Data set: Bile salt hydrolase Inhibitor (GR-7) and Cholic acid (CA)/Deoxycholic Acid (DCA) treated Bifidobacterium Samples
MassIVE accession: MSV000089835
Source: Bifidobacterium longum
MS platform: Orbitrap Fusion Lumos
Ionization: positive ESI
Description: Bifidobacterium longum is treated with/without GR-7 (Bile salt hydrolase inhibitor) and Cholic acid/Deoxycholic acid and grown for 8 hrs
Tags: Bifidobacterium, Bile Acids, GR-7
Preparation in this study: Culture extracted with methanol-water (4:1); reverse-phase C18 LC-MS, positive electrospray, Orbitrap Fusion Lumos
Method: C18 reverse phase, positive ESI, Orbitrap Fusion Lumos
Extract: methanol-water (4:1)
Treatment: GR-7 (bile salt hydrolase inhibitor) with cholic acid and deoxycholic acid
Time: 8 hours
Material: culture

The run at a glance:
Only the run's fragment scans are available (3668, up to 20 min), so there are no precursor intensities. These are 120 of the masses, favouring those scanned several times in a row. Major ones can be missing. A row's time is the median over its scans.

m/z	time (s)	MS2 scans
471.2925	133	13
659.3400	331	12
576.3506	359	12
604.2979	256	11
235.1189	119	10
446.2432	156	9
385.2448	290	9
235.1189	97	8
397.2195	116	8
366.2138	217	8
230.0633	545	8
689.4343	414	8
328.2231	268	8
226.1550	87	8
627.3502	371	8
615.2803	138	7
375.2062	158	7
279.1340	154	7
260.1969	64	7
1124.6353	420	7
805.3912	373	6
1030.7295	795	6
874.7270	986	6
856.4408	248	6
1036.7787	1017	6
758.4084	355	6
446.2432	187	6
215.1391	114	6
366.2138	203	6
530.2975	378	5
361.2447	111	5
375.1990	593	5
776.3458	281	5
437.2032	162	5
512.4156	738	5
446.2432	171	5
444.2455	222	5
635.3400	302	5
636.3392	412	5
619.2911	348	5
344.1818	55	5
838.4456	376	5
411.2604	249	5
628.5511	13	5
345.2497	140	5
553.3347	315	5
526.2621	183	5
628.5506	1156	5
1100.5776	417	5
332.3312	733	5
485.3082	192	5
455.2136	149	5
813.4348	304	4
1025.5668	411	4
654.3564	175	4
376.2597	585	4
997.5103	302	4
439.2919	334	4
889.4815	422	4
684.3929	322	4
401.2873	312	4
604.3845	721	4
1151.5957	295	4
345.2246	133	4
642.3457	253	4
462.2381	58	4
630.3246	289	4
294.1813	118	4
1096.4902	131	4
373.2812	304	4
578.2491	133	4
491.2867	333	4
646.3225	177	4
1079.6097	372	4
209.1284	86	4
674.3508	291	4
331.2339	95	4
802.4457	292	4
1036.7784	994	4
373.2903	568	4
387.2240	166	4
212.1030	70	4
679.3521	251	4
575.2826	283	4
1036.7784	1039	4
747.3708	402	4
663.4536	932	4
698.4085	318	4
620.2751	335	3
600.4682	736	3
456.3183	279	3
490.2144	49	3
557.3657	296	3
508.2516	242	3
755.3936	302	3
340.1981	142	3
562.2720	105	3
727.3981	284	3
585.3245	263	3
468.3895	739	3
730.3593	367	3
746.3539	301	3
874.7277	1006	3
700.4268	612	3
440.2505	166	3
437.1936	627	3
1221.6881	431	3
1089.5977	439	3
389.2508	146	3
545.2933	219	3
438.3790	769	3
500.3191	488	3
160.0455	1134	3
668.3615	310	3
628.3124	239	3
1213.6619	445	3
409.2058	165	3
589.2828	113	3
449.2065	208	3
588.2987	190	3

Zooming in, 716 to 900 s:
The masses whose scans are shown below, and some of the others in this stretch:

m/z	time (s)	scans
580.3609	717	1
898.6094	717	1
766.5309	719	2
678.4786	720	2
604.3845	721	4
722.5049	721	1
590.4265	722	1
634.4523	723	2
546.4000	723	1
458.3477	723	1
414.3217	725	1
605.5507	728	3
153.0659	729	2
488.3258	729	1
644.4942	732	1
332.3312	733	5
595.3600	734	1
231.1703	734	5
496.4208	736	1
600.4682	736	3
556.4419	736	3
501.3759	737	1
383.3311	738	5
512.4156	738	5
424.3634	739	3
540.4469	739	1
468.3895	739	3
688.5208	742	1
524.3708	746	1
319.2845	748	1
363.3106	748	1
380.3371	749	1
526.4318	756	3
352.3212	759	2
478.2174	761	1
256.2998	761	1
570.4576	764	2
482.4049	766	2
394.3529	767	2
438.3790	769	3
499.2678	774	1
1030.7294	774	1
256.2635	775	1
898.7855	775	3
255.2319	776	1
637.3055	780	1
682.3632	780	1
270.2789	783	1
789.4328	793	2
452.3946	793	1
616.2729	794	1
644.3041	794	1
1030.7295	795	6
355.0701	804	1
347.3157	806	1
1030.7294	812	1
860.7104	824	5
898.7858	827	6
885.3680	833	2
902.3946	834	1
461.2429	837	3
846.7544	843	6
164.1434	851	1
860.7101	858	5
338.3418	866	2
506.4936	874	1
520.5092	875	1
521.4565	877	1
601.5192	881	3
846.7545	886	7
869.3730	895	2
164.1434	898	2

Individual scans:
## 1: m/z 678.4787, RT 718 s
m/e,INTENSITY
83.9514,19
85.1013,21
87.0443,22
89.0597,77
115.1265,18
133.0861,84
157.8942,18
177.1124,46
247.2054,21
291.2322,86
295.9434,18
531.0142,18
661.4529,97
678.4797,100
Likely formula C35H64O11 ([M+NH4]+, ion C35H68NO11+).
Possible structures for C35H64O11 [M+NH4]+ (probability): CCCCCCCCCc1ccc(OCCOCCOCCOCCOCCOCCOCCOCCOCCOCCO)cc1: 0.49 | CCCCCCCCCc1ccccc1OCCOCCOCCOCCOCCOCCOCCOCCOCCOCCO: 0.09 | CCC(C)CCC(CC)c1ccc(OCCOCCOCCOCCOCCOCCOCCOCCOCCOCCO)cc1: 0.04 | CC(C)C(C)CC(C)(C)c1ccc(OCCOCCOCCOCCOCCOCCOCCOCCOCCOCCO)cc1: 0.04 | none of these: 0.34
Fragment ions: 678.4797 = precursor | 661.4529 = C35H65O11+ (NH3 lost) | 291.2322 = C19H31O2+ | 247.2054 = C17H27O+ | 177.1124 = C8H17O4+ | 133.0861 = C6H13O3+ | 89.0597 = C4H9O2+ | 87.0443 = C4H7O2+ | 85.1013 = C6H13+

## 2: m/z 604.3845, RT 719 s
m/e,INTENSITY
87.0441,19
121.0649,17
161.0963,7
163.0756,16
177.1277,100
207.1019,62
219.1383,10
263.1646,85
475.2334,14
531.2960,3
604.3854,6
Cc1cc(CCC(=O)OCCOCCOCCOC(=O)CCc2cc(C)c(O)c(C(C)(C)C)c2)cc(C(C)(C)C)c1O or a close isomer (C34H50O8, [M+NH4]+).
Possible structures for C34H50O8 [M+NH4]+ (probability): Cc1cc(CCC(=O)OCCOCCOCCOC(=O)CCc2cc(C)c(O)c(C(C)(C)C)c2)cc(C(C)(C)C)c1O: 0.45 | none of these: 0.55
Fragment ions: 604.3854 = precursor | 475.2334 = C26H35O8+ (C8H19N lost) | 263.1646 = C16H23O3+ | 219.1383 = C14H19O2+ | 207.1019 = C12H15O3+ | 177.1277 = C12H17O+ | 163.0756 = C10H11O2+ | 161.0963 = C11H13O+ | 121.0649 = C8H9O+ | 87.0441 = C4H7O2+

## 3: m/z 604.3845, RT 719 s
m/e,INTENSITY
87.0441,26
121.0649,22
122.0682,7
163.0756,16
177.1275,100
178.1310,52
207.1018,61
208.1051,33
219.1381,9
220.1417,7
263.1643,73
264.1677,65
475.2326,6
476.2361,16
Cc1cc(CCC(=O)OCCOCCOCCOC(=O)CCc2cc(C)c(O)c(C(C)(C)C)c2)cc(C(C)(C)C)c1O or a close isomer (C34H50O8, [M+NH4]+).
Possible structures for C34H50O8 [M+NH4]+ (probability): Cc1cc(CCC(=O)OCCOCCOCCOC(=O)CCc2cc(C)c(O)c(C(C)(C)C)c2)cc(C(C)(C)C)c1O: 0.45 | none of these: 0.55
Fragment ions: 475.2326 = C26H35O8+ (C8H19N lost) | 263.1643 = C16H23O3+ | 219.1381 = C14H19O2+ | 207.1018 = C12H15O3+ | 177.1275 = C12H17O+ | 163.0756 = C10H11O2+ | 121.0649 = C8H9O+ | 87.0441 = C4H7O2+

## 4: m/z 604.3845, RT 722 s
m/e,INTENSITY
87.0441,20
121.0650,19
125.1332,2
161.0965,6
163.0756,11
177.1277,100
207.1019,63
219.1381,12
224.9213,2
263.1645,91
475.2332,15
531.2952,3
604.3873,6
Cc1cc(CCC(=O)OCCOCCOCCOC(=O)CCc2cc(C)c(O)c(C(C)(C)C)c2)cc(C(C)(C)C)c1O or a close isomer (C34H50O8, [M+NH4]+). Likely class: Benzene and substituted derivatives.
Possible structures for C34H50O8 [M+NH4]+ (probability): Cc1cc(CCC(=O)OCCOCCOCCOC(=O)CCc2cc(C)c(O)c(C(C)(C)C)c2)cc(C(C)(C)C)c1O: 0.44 | none of these: 0.56
Fragment ions: 604.3873 = precursor | 475.2332 = C26H35O8+ (C8H19N lost) | 263.1645 = C16H23O3+ | 219.1381 = C14H19O2+ | 207.1019 = C12H15O3+ | 177.1277 = C12H17O+ | 163.0756 = C10H11O2+ | 161.0965 = C11H13O+ | 121.0650 = C8H9O+ | 87.0441 = C4H7O2+

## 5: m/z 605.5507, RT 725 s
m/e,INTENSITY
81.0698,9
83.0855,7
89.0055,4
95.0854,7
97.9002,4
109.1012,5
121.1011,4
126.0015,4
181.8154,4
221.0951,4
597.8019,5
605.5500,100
Ion formula probably C39H73O4+.
Fragment ions: 605.5500 = precursor | 121.1011 = C9H13+ | 109.1012 = C8H13+ | 95.0854 = C7H11+ | 83.0855 = C6H11+ | 81.0698 = C6H9+

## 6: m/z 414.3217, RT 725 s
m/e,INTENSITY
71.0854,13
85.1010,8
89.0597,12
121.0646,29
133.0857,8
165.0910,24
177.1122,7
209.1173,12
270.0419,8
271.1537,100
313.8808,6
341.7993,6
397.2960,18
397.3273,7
Likely formula C23H40O5 ([M+NH4]+, ion C23H44NO5+).
Fragment ions: 271.1537 = C14H23O5+ (C9H21N lost) | 209.1173 = C12H17O3+ | 165.0910 = C10H13O2+ | 121.0646 = C8H9O+ | 85.1010 = C6H13+ | 71.0854 = C5H11+

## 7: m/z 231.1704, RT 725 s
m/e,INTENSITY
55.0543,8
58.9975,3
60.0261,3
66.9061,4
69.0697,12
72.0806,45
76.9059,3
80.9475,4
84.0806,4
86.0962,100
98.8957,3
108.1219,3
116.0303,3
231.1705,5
[M+H]+ of C11H22N2O3; a weak lead is H-Ile-Val-OH, CCC(C)C(N)C(=O)NC(C(=O)O)C(C)C or something close to it.
Possible structures for C11H22N2O3 [M+H]+ (probability): H-Ile-Val-OH, CCC(C)C(N)C(=O)NC(C(=O)O)C(C)C: 0.28 | Leucylvaline, CC(C)CC(N)C(=O)NC(C(=O)O)C(C)C: 0.06 | none of these: 0.66
Fragment ions: 231.1705 = precursor | 86.0962 = C5H12N+ (C6H11NO3 lost) | 72.0806 = C4H10N+ (C7H13NO3 lost) | 69.0697 = C5H9+ (C6H14N2O3 lost) | 55.0543 = C4H7+ (C7H16N2O3 lost)

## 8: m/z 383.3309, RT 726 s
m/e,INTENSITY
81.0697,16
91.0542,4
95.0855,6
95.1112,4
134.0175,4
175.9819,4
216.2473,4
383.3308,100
Ion formula probably C27H43O+.
Possible structures for C27H42O [M+H]+ (probability): 3,5-cholestadien-7-one, CC(C)CCCC(C)C1CCC2C3C(=O)C=C4C=CCCC4(C)C3CCC12C: 0.42 | CC(C)CCCC(C)C1CCC2C3C(C=O)=C4C=CCCC4(C)C3CCC12C: 0.09 | CC(C=O)CCCC(C)C1CCC2C3C=CC4=CCCCC4(C)C3CCC12C: 0.07 | none of these: 0.42
Fragment ions: 383.3308 = precursor | 95.0855 = C7H11+ | 91.0542 = C7H7+ | 81.0697 = C6H9+

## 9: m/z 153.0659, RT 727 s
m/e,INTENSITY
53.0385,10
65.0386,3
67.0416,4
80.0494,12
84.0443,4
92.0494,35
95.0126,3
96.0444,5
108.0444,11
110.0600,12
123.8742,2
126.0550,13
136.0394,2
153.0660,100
Level 3: C7H8N2O2 | [M+H]+ | c1cc(=O)c(C(=N)O)cn1C or isomer.
Fragment ions: 153.0660 = precursor | 136.0394 = C7H6NO2+ (NH3 lost) | 108.0444 = C6H6NO+ (CH3NO lost) | 95.0126 = C5H3O2+ (C2H6N2 lost) | 92.0494 = C6H6N+ (CH3NO2 lost) | 84.0443 = C4H6NO+ (C3H3NO lost) | 80.0494 = C5H6N+ (C2H3NO2 lost) | 53.0385 = C4H5+ (C3H4N2O2 lost)

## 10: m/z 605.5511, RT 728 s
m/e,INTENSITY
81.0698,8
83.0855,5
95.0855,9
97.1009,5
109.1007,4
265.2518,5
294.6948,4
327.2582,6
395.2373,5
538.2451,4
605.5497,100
Ion formula probably C39H73O4+.
Fragment ions: 605.5497 = precursor | 265.2518 = C18H33O+ | 109.1007 = C8H13+ | 97.1009 = C7H13+ | 95.0855 = C7H11+ | 83.0855 = C6H11+ | 81.0698 = C6H9+

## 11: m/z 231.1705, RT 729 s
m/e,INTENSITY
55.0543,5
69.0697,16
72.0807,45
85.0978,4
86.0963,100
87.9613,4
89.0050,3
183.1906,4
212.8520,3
[M+H]+ of C11H22N2O3; a weak lead is H-Ile-Val-OH, CCC(C)C(N)C(=O)NC(C(=O)O)C(C)C or something close to it.
Possible structures for C11H22N2O3 [M+H]+ (probability): H-Ile-Val-OH, CCC(C)C(N)C(=O)NC(C(=O)O)C(C)C: 0.29 | Leucylvaline, CC(C)CC(N)C(=O)NC(C(=O)O)C(C)C: 0.06 | none of these: 0.65
Fragment ions: 86.0963 = C5H12N+ (C6H11NO3 lost) | 72.0807 = C4H10N+ (C7H13NO3 lost) | 69.0697 = C5H9+ (C6H14N2O3 lost) | 55.0543 = C4H7+ (C7H16N2O3 lost)

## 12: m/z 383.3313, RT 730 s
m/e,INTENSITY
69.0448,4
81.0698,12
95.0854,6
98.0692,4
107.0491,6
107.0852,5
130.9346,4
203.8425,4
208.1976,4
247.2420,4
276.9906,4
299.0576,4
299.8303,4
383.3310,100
Ion formula probably C27H43O+. A better scan would help confirm this.

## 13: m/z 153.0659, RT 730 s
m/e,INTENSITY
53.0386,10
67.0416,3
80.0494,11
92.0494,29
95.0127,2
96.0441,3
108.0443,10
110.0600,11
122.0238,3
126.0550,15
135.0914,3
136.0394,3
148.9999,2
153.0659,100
Likely N1-Methyl-4-pyridone-3-carboxamide, Cn1ccc(=O)c(C(N)=O)c1 (C7H8N2O2, [M+H]+).
Possible structures for C7H8N2O2 [M+H]+ (probability): N1-Methyl-4-pyridone-3-carboxamide, Cn1ccc(=O)c(C(N)=O)c1: 0.76 | N1-Methyl-2-pyridone-5-carboxamide, Cn1cc(C(N)=O)ccc1=O: 0.19 | none of these: 0.05
Fragment ions: 153.0659 = precursor | 136.0394 = C7H6NO2+ (NH3 lost) | 126.0550 = C6H8NO2+ (HCN lost) | 122.0238 = C6H4NO2+ (CH5N lost) | 110.0600 = C6H8NO+ (HNCO lost) | 108.0443 = C6H6NO+ (CH3NO lost) | 96.0441 = C5H6NO+ (C2H3NO lost) | 95.0127 = C5H3O2+ (C2H6N2 lost) | 92.0494 = C6H6N+ (CH3NO2 lost) | 80.0494 = C5H6N+ (C2H3NO2 lost) | 53.0386 = C4H5+ (C3H4N2O2 lost)

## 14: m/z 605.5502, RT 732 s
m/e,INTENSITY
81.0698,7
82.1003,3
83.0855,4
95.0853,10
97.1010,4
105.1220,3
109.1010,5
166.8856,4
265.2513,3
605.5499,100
Ion formula probably C39H73O4+.
Fragment ions: 605.5499 = precursor | 109.1010 = C8H13+ | 97.1010 = C7H13+ | 95.0853 = C7H11+ | 83.0855 = C6H11+ | 81.0698 = C6H9+

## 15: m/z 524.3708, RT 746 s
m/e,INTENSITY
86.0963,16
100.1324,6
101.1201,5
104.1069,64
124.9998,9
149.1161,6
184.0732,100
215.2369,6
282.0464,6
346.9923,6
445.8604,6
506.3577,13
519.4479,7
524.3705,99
LPC 18:0, C26H54NO7P, [M+H]+; lysophosphatidylcholine by its class-specific fragments.
Fragment ions: 524.3705 = precursor | 215.2369 = C14H31O+ | 184.0732 = C5H15NO4P+ | 124.9998 = C2H6O4P+ | 104.1069 = C5H14NO+ | 86.0963 = C5H12N+

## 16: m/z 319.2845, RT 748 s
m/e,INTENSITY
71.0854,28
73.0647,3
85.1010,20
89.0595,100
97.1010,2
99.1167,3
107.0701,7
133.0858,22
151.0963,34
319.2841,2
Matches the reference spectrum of Triethylene Glycol Monododecyl Ether. Formula C18H38O4, ion [M+H]+, structure CCCCCCCCCCCCOCCOCCOCCO. Branching and double-bond position are not determined by this spectrum.
Fragment ions: 319.2841 = precursor | 151.0963 = C6H15O4+ (C12H24 lost) | 107.0701 = C4H11O3+ | 99.1167 = C7H15+ | 97.1010 = C7H13+ | 85.1010 = C6H13+ | 73.0647 = C4H9O+ | 71.0854 = C5H11+

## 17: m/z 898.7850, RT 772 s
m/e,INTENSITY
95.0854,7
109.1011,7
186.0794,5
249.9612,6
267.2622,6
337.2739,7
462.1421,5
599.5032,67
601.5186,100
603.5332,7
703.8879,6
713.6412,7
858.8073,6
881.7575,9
Level 3: TG 54:5 | C57H100O6 | [M+NH4]+.
Fragment ions: 881.7575 = C57H101O6+ (NH3 lost) | 603.5332 = C39H71O4+ | 601.5186 = C39H69O4+ | 599.5032 = C39H67O4+ | 337.2739 = C21H37O3+ | 109.1011 = C8H13+ | 95.0854 = C7H11+

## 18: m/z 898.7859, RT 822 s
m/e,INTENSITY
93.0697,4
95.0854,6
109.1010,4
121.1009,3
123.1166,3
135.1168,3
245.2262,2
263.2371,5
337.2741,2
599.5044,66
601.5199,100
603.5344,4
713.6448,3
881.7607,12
[M+NH4]+ of TG 54:5, C57H100O6 (rule-based lipid annotation).
Fragment ions: 881.7607 = C57H101O6+ (NH3 lost) | 603.5344 = C39H71O4+ | 601.5199 = C39H69O4+ | 599.5044 = C39H67O4+ | 263.2371 = C18H31O+ | 95.0854 = C7H11+

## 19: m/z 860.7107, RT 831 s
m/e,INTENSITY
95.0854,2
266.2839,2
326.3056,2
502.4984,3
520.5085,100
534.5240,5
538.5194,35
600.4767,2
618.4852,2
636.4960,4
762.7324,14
Ion formula probably C49H99NO8P+.
Fragment ions: 762.7324 = C49H96NO4+ (H3PO4 lost) | 636.4960 = C34H71NO7P+ | 538.5194 = C34H68NO3+ | 534.5240 = C35H68NO2+ | 520.5085 = C34H66NO2+

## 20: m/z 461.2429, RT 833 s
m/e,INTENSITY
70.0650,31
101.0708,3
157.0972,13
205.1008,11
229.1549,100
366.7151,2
Ion formula C20H37N4O6S+; adduct and structure open.
Fragment ions: 229.1549 = C11H21N2O3+ | 157.0972 = C7H13N2O2+ | 70.0650 = C4H8N+

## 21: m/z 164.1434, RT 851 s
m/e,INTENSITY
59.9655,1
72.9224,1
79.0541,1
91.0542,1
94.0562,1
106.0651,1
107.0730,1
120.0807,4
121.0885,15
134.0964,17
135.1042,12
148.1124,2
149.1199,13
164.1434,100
Likely formula C11H17N ([M+H]+, ion C11H18N+).
Fragment ions: 164.1434 = precursor | 149.1199 = C10H15N+• | 148.1124 = C10H14N+ (CH4 lost) | 135.1042 = C9H13N+• | 134.0964 = C9H12N+ (C2H6 lost) | 121.0885 = C8H11N+• | 120.0807 = C8H10N+ (C3H8 lost) | 106.0651 = C7H8N+ (C4H10 lost) | 91.0542 = C7H7+ (C4H11N lost) | 79.0541 = C6H7+ (C5H11N lost)

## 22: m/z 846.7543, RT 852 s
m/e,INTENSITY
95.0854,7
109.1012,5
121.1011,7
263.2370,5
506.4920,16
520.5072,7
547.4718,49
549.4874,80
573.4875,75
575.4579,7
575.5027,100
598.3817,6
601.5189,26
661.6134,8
Level 3: TG 50:3 | C53H96O6 | [M+NH4]+. Sum composition; the individual chains are not resolved.
Fragment ions: 661.6134 = C43H81O4+ (C10H19NO2 lost) | 601.5189 = C39H69O4+ | 575.5027 = C37H67O4+ | 573.4875 = C37H65O4+ | 549.4874 = C35H65O4+ | 547.4718 = C35H63O4+ | 520.5072 = C34H66NO2+ | 506.4920 = C33H64NO2+ | 263.2370 = C18H31O+ | 121.1011 = C9H13+ | 109.1012 = C8H13+ | 95.0854 = C7H11+

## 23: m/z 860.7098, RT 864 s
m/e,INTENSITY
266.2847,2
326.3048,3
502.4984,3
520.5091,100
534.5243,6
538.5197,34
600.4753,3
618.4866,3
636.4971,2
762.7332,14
Ion formula probably C49H99NO8P+.
Fragment ions: 762.7332 = C49H96NO4+ (H3PO4 lost) | 538.5197 = C34H68NO3+ | 534.5243 = C35H68NO2+ | 520.5091 = C34H66NO2+

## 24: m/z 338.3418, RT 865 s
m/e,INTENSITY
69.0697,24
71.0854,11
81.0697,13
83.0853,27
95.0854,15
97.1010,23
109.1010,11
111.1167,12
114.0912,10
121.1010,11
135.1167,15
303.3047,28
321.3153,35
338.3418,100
C22H43NO, seen as [M+H]+: FA 22:1 amide.
Fragment ions: 338.3418 = precursor | 321.3153 = C22H41O+ (NH3 lost) | 303.3047 = C22H39+ (H2O + NH3 lost) | 135.1167 = C10H15+ | 121.1010 = C9H13+ | 114.0912 = C6H12NO+ | 111.1167 = C8H15+ | 109.1010 = C8H13+ | 97.1010 = C7H13+ | 95.0854 = C7H11+ | 83.0853 = C6H11+ | 81.0697 = C6H9+ | 71.0854 = C5H11+ | 69.0697 = C5H9+

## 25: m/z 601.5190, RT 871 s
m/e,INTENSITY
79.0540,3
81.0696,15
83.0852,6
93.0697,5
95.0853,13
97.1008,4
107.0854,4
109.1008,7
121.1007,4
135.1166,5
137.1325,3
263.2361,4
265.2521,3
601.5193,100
Likely formula C39H70O5 ([M+H-H2O]+, ion C39H69O4+). Likely class: Glycerolipids.
Fragment ions: 601.5193 = precursor | 265.2521 = C18H33O+ | 263.2361 = C18H31O+ | 137.1325 = C10H17+ | 135.1166 = C10H15+ | 121.1007 = C9H13+ | 109.1008 = C8H13+ | 107.0854 = C8H11+ | 97.1008 = C7H13+ | 95.0853 = C7H11+ | 93.0697 = C7H9+ | 83.0852 = C6H11+ | 81.0696 = C6H9+ | 79.0540 = C6H7+

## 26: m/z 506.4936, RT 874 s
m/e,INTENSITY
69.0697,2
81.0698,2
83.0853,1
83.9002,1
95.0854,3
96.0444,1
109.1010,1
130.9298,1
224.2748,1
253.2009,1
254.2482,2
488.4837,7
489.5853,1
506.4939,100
Ion formula probably C33H64NO2+.

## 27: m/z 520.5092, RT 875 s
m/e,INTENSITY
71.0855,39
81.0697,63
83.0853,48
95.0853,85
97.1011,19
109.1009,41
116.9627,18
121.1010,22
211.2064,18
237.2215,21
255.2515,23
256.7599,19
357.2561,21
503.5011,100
Low-mass fragments fit 121.1010 C9H13+, 109.1009 C8H13+, 97.1011 C7H13+, 95.0853 C7H11+, 83.0853 C6H11+, 81.0697 C6H9+, 71.0855 C5H11+. No formula scored well. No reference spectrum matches.

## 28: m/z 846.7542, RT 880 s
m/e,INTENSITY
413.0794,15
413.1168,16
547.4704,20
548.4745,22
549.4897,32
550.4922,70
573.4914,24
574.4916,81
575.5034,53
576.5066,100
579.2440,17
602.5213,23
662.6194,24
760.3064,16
triacylglycerol; TG 50:3; C53H96O6; [M+NH4]+.
Fragment ions: 575.5034 = C37H67O4+ | 547.4704 = C35H63O4+

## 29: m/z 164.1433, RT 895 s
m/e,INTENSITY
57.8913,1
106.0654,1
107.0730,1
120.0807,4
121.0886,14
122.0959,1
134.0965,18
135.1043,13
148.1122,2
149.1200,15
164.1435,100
Likely formula C11H17N ([M+H]+, ion C11H18N+).
Fragment ions: 164.1435 = precursor | 149.1200 = C10H15N+• | 148.1122 = C10H14N+ (CH4 lost) | 135.1043 = C9H13N+• | 134.0965 = C9H12N+ (C2H6 lost) | 122.0959 = C8H12N+ (C3H6 lost) | 121.0886 = C8H11N+• | 120.0807 = C8H10N+ (C3H8 lost) | 106.0654 = C7H8N+ (C4H10 lost)

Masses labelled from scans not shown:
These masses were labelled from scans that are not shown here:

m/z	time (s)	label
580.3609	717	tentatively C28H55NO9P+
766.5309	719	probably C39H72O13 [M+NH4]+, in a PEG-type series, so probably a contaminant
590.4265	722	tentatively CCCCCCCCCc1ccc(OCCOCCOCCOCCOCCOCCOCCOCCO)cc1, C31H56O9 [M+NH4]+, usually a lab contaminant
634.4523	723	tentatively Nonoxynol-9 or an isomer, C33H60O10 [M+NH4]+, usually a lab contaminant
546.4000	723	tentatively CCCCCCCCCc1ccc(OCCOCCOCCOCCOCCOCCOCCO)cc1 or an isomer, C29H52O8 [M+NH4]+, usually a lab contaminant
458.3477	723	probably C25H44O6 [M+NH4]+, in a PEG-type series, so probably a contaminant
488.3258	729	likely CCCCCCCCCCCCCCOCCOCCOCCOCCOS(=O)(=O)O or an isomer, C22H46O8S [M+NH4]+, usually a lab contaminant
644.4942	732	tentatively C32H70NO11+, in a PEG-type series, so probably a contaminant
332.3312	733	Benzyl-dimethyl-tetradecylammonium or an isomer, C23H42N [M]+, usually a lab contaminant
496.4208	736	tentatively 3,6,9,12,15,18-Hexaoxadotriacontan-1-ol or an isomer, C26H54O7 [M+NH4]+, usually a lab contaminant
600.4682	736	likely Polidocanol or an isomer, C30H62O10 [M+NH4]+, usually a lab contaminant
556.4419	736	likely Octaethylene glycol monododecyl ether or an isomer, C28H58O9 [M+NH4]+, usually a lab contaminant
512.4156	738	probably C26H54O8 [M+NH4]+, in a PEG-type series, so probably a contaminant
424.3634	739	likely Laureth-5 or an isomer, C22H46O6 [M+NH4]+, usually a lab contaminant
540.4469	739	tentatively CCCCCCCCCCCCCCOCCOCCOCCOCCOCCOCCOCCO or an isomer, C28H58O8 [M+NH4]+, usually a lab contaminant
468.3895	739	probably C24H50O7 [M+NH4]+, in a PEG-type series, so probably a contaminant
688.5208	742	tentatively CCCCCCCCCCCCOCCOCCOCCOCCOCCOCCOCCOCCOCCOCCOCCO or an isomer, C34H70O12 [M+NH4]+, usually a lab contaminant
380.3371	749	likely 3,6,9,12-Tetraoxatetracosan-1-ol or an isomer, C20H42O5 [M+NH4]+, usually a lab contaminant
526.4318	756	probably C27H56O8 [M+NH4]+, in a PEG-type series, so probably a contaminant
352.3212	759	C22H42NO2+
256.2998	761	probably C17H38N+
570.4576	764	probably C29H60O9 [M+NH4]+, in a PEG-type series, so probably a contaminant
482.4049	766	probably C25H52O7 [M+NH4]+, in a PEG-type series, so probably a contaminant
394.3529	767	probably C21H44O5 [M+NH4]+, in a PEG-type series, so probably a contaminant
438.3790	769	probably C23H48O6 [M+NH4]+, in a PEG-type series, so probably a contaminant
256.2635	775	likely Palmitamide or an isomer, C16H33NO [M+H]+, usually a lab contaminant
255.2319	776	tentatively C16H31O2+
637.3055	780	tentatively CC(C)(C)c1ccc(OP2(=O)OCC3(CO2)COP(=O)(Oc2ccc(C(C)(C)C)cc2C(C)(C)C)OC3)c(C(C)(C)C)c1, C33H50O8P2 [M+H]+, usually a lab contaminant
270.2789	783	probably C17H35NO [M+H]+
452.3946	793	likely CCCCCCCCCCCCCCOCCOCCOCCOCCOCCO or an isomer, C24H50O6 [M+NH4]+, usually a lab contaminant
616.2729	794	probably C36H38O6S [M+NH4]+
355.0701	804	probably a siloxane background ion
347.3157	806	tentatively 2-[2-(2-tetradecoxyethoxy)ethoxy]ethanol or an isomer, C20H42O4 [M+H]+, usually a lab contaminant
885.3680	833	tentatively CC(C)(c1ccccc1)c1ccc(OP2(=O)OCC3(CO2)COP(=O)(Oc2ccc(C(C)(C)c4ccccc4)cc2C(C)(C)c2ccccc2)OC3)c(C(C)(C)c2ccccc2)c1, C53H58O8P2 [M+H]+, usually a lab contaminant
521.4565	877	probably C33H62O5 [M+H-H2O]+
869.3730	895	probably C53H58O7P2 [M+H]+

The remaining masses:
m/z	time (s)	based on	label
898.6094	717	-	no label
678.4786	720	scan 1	probably C35H64O11 [M+NH4]+, in a PEG-type series, so probably a contaminant
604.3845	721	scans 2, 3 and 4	Cc1cc(CCC(=O)OCCOCCOCCOC(=O)CCc2cc(C)c(O)c(C(C)(C)C)c2)cc(C(C)(C)C)c1O or an isomer, C34H50O8 [M+NH4]+, usually a lab contaminant
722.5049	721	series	probably an ethoxylated polymer, one of a series 44.026 Da apart in neutral mass
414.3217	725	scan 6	probably C23H40O5 [M+NH4]+, in a PEG-type series, so probably a contaminant
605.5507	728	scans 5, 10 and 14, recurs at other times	tentatively C39H73O4+ (perhaps background, or a peak's tail)
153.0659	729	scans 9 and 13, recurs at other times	likely N1-Methyl-4-pyridone-3-carboxamide, C7H8N2O2 [M+H]+ (perhaps background, or a peak's tail)
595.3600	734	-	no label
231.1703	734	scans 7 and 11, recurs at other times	tentatively H-Ile-Val-OH or an isomer, C11H22N2O3 [M+H]+ (perhaps background, or a peak's tail)
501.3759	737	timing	probably [M+Na]+ of the molecule that gives 496.4208 (tentatively 3,6,9,12,15,18-Hexaoxadotriacontan-1-ol or an isomer), usually a lab contaminant
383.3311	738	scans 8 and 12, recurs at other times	tentatively C27H43O+ (perhaps background, or a peak's tail)
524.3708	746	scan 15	LPC 18:0, C26H54NO7P [M+H]+
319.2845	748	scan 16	putatively Triethylene Glycol Monododecyl Ether or an isomer, C18H38O4 [M+H]+, usually a lab contaminant
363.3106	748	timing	probably [M+H]+ of the molecule that gives 380.3371 (likely 3,6,9,12-Tetraoxatetracosan-1-ol or an isomer), usually a lab contaminant
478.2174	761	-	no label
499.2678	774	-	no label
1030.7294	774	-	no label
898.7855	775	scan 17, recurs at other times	TG 54:5, C57H100O6 [M+NH4]+ (perhaps background, or a peak's tail)
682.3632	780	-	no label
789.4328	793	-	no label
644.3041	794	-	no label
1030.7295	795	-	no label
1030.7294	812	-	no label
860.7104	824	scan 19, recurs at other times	tentatively C49H99NO8P+ (perhaps background, or a peak's tail)
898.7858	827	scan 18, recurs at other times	TG 54:5, C57H100O6 [M+NH4]+ (perhaps background, or a peak's tail)
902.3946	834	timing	probably [M+NH4]+ of the molecule that gives 885.3680 (C53H58O8P2), usually a lab contaminant
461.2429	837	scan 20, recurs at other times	C20H37N4O6S+ (perhaps background, or a peak's tail)
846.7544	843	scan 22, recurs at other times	TG 50:3, C53H96O6 [M+NH4]+ (perhaps background, or a peak's tail)
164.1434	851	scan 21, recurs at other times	probably C11H17N [M+H]+ (perhaps background, or a peak's tail)
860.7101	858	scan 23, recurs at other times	tentatively C49H99NO8P+ (perhaps background, or a peak's tail)
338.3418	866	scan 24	putatively FA 22:1 amide, C22H43NO [M+H]+, usually a lab contaminant
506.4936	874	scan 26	tentatively C33H64NO2+
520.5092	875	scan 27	no label
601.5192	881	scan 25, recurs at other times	probably C39H70O5 [M+H-H2O]+ (perhaps background, or a peak's tail)
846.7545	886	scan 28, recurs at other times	TG 50:3, C53H96O6 [M+NH4]+ (perhaps background, or a peak's tail)
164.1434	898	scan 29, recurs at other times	probably C11H17N [M+H]+ (perhaps background, or a peak's tail)

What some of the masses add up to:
- At 736 s, 2 masses probably come from one molecule, tentatively 3,6,9,12,15,18-Hexaoxadotriacontan-1-ol or an isomer (C26H54O7), usually a lab contaminant: 496.4208 [M+NH4]+ and 501.3759 [M+Na]+.
- At 749 s, 2 masses probably come from one molecule, likely 3,6,9,12-Tetraoxatetracosan-1-ol or an isomer (C20H42O5), usually a lab contaminant: 380.3371 [M+NH4]+ and 363.3106 [M+H]+.
- At 833 s, 2 masses probably come from one molecule, tentatively CC(C)(c1ccccc1)c1ccc(OP2(=O)OCC3(CO2)COP(=O)(Oc2ccc(C(C)(C)c4ccccc4)cc2C(C)(C)c2ccccc2)OC3)c(C(C)(C)c2ccccc2)c1 (C53H58O8P2), usually a lab contaminant: 885.3680 [M+H]+ and 902.3946 [M+NH4]+.